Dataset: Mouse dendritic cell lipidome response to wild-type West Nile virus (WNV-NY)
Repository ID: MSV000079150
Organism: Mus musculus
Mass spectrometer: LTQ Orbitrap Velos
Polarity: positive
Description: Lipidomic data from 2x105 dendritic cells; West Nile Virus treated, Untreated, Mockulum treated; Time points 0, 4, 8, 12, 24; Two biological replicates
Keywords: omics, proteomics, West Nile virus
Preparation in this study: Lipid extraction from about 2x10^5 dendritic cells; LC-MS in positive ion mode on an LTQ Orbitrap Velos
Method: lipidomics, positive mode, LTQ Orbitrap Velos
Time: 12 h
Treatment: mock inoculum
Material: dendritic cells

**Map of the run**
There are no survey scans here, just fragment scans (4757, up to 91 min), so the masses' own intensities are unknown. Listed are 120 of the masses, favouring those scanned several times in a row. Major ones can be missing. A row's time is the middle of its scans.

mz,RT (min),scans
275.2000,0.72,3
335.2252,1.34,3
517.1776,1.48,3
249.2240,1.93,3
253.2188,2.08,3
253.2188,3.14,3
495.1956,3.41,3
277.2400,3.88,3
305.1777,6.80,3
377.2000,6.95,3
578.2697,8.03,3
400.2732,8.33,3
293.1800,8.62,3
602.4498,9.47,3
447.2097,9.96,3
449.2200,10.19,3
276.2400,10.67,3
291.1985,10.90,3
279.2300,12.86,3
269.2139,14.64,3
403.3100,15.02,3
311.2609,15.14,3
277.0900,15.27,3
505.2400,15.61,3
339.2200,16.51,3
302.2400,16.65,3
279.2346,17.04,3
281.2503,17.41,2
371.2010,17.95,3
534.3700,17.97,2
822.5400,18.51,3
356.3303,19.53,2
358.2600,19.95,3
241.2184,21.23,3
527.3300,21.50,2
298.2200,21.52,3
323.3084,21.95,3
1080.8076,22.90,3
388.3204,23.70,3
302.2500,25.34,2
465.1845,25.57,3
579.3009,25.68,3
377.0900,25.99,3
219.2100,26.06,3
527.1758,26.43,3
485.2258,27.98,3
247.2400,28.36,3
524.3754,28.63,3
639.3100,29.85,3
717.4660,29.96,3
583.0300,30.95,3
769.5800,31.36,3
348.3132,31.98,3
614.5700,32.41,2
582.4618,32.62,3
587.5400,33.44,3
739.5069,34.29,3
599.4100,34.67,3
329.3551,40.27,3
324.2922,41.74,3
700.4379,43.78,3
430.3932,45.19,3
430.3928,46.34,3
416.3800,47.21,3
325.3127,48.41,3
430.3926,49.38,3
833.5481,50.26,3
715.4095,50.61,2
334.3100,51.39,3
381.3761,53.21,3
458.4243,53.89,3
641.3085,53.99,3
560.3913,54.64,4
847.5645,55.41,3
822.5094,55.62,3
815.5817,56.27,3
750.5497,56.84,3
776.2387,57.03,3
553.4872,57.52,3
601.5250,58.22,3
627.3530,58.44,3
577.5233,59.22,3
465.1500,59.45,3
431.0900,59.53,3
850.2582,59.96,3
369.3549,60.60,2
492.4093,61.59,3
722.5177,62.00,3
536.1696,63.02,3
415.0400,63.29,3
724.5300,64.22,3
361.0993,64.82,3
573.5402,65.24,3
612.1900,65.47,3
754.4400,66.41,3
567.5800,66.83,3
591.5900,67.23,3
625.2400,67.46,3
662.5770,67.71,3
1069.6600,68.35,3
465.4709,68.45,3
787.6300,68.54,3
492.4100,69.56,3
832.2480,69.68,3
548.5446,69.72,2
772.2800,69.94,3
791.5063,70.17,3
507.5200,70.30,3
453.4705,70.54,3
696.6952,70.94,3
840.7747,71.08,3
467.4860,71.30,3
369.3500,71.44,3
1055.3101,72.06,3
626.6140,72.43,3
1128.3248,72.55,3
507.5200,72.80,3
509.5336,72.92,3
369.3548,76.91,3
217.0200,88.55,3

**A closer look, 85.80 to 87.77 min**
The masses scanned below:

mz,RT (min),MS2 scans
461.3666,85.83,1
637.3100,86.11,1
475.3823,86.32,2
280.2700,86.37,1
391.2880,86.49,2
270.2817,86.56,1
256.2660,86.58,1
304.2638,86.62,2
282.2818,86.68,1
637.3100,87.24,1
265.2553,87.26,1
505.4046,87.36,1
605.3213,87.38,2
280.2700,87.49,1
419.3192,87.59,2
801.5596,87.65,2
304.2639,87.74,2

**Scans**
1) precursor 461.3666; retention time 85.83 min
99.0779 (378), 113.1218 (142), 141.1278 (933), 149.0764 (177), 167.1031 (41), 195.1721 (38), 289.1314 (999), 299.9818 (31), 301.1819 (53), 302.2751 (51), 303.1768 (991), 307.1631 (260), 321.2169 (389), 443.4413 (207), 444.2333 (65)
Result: Tentative composition C29H49O4+. Some main peaks are unassigned, so the spectrum may be mixed.

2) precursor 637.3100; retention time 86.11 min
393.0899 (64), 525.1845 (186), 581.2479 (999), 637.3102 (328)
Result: Neutral losses: C4H8 to 581.2479. Formula candidates: C27H50NaO15+ 0.39.

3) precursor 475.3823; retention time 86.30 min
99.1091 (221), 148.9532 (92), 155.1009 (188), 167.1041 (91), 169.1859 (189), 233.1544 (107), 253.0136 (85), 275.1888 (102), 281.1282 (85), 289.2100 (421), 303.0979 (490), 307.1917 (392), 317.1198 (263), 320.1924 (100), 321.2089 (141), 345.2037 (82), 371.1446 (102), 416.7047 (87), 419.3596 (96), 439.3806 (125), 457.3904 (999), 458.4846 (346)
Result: Tentative composition C30H51O4+. Some main peaks are unassigned, so the spectrum may be mixed.

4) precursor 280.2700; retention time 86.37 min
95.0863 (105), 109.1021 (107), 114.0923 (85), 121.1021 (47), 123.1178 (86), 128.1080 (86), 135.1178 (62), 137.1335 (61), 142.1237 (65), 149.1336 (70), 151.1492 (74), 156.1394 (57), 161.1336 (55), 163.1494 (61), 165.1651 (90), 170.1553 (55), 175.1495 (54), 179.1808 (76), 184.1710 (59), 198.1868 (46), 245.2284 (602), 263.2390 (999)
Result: Not annotated.

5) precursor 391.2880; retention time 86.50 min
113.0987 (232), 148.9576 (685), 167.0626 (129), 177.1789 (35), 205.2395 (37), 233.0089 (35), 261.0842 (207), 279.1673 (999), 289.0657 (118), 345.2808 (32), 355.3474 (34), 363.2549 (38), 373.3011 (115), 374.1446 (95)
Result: Tentative composition C24H39O4+. Some main peaks are unassigned, so the spectrum may be mixed.

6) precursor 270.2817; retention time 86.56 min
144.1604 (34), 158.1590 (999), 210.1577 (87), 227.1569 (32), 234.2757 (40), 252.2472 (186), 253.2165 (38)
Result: Tentative composition C17H36NO+. This scan alone may not settle the call. Some main peaks are unassigned, so the spectrum may be mixed.

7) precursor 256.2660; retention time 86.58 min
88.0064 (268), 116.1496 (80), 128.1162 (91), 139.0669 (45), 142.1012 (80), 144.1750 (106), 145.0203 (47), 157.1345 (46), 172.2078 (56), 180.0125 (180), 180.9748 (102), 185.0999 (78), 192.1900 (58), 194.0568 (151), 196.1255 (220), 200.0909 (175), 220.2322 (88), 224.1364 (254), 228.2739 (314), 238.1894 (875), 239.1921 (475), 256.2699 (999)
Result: Fragments with one fitting formula: 172.2078 C11H26N+.

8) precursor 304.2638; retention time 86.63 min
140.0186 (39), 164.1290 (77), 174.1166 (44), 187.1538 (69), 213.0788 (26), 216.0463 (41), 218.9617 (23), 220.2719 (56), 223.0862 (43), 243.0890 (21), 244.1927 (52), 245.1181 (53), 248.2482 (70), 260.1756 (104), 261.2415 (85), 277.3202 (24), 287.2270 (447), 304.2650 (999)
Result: Ion formula C18H35NNaO+; adduct and structure open. This ion alone may not settle the call.

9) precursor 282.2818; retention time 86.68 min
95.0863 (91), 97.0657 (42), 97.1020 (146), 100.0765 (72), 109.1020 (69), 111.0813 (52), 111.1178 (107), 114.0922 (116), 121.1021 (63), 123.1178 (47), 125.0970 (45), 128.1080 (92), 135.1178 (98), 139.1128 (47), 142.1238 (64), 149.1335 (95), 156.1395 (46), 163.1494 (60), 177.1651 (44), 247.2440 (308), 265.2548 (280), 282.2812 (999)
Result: A weak lead: FA 18:1 amide, C18H35NO, [M+H]+. Estimated probability 0.53.
Peaks: 95.0863 = C7H11+; 97.0657 = C6H9O+; 97.1020 = C7H13+; 100.0765 = C5H10NO+; 109.1020 = C8H13+; 111.0813 = C7H11O+; 111.1178 = C8H15+; 114.0922 = C6H12NO+; 121.1021 = C9H13+; 123.1178 = C9H15+; 125.0970 = C8H13O+; 128.1080 = C7H14NO+; 135.1178 = C10H15+; 139.1128 = C9H15O+; 142.1238 = C8H16NO+; 149.1335 = C11H17+; 156.1395 = C9H18NO+; 247.2440 = C18H31+; 265.2548 = C18H33O+; 282.2812 = C18H36NO+ precursor

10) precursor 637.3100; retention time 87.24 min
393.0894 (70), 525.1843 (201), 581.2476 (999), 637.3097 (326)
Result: Neutral losses: C4H8 to 581.2476. Formula candidates: C29H49O15+ 0.15; C33H49O10S+ 0.15.

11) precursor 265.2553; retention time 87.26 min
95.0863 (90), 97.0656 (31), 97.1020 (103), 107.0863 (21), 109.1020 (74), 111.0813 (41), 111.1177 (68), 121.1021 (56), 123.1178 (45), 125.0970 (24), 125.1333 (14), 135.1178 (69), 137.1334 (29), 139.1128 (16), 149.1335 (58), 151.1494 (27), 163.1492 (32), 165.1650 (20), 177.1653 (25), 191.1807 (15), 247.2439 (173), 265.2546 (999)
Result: Ion formula C18H33O+; adduct and structure open. Estimated probability 1.00. Class: Fatty Acyls.
Peaks: 95.0863 = C7H11+; 97.0656 = C6H9O+; 97.1020 = C7H13+; 107.0863 = C8H11+; 109.1020 = C8H13+; 111.0813 = C7H11O+; 111.1177 = C8H15+; 121.1021 = C9H13+; 123.1178 = C9H15+; 125.0970 = C8H13O+; 125.1333 = C9H17+; 135.1178 = C10H15+; 137.1334 = C10H17+; 139.1128 = C9H15O+; 149.1335 = C11H17+; 151.1494 = C11H19+; 163.1492 = C12H19+; 165.1650 = C12H21+; 177.1653 = C13H21+; 191.1807 = C14H23+; 247.2439 = C18H31+; 265.2546 = C18H33O+ precursor

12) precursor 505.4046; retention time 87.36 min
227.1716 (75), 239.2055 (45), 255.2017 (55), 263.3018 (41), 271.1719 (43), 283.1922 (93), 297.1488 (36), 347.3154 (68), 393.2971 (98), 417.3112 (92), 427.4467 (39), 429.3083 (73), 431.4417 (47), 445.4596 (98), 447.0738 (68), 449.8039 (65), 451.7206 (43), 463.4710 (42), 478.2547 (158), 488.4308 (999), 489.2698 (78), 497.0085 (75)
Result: Tentative composition C30H53N2O4+. This scan alone may not settle the call. Some main peaks are unassigned, so the spectrum may be mixed.

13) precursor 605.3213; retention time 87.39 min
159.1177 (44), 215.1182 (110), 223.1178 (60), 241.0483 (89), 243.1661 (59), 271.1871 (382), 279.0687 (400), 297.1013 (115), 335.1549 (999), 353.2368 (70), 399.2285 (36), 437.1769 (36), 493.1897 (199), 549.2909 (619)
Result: Ion formula C33H51O6P2+; adduct and structure open. This scan alone may not settle the call.

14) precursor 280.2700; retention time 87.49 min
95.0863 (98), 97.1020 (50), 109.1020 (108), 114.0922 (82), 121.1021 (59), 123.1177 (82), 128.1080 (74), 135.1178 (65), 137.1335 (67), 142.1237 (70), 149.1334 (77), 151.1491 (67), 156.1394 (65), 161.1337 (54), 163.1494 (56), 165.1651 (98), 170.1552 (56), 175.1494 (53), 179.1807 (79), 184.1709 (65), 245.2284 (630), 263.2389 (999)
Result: No annotation.

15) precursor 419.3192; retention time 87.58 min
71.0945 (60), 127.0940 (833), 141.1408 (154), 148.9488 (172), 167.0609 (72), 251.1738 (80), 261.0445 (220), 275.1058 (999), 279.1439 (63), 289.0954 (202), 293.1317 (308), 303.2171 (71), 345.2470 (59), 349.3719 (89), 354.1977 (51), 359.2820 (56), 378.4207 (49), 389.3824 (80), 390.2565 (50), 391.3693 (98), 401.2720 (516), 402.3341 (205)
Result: Tentative composition C26H43O4+. Some main peaks are unassigned, so the spectrum may be mixed.

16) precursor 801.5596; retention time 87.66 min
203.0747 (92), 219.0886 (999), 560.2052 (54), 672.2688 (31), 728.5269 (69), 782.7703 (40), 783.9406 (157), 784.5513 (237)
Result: [M+NH4]+ of C48H69N3O6; probably Irganox 3114, CC(C)(C)c1cc(Cn2c(=O)n(Cc3cc(C(C)(C)C)c(O)c(C(C)(C)C)c3)c(=O)n(Cc3cc(C(C)(C)C)c(O)c(C(C)(C)C)c3)c2=O)cc(C(C)(C)C)c1O or a near isomer. This scan alone may not settle the call. Estimated probability 0.71.
Structure candidates for C48H69N3O6 [M+NH4]+, most likely first: Irganox 3114, CC(C)(C)c1cc(Cn2c(=O)n(Cc3cc(C(C)(C)C)c(O)c(C(C)(C)C)c3)c(=O)n(Cc3cc(C(C)(C)C)c(O)c(C(C)(C)C)c3)c2=O)cc(C(C)(C)C)c1O: 0.33; something else: 0.67

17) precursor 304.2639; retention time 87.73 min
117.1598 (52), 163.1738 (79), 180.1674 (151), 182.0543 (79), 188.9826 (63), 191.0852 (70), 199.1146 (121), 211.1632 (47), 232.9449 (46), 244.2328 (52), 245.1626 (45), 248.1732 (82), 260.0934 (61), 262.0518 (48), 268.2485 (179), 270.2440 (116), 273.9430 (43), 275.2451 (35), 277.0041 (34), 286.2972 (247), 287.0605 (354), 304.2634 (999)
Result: Ion formula C18H35NNaO+; adduct and structure open. This ion alone may not settle the call.

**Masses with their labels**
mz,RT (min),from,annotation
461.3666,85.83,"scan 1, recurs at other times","tentatively C29H49O4+ (the spectrum may be mixed) (perhaps background, or a peak's tail)"
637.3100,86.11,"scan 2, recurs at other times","unknown (perhaps background, or a peak's tail)"
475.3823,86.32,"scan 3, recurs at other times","tentatively C30H51O4+ (the spectrum may be mixed) (perhaps background, or a peak's tail)"
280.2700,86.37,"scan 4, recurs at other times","unknown (perhaps background, or a peak's tail)"
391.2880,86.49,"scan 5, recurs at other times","tentatively C24H39O4+ (the spectrum may be mixed) (perhaps background, or a peak's tail)"
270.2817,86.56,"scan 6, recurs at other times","tentatively C17H36NO+ (the spectrum may be mixed) (perhaps background, or a peak's tail)"
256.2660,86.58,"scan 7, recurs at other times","unknown (perhaps background, or a peak's tail)"
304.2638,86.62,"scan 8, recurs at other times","probably C18H35NNaO+ (perhaps background, or a peak's tail)"
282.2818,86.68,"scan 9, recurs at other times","tentatively FA 18:1 amide, C18H35NO [M+H]+, usually a lab contaminant (perhaps background, or a peak's tail)"
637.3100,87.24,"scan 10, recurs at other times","unknown (perhaps background, or a peak's tail)"
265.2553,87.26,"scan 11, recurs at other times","C18H33O+ (perhaps background, or a peak's tail)"
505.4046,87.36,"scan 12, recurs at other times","tentatively C30H53N2O4+ (the spectrum may be mixed) (perhaps background, or a peak's tail)"
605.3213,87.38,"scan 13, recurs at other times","probably C33H51O6P2+ (perhaps background, or a peak's tail)"
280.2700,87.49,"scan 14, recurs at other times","unknown (perhaps background, or a peak's tail)"
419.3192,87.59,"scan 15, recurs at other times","tentatively C26H43O4+ (the spectrum may be mixed) (perhaps background, or a peak's tail)"
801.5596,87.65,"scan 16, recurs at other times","likely Irganox 3114 or an isomer, C48H69N3O6 [M+NH4]+, usually a lab contaminant (perhaps background, or a peak's tail)"
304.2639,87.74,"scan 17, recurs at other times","probably C18H35NNaO+ (perhaps background, or a peak's tail)"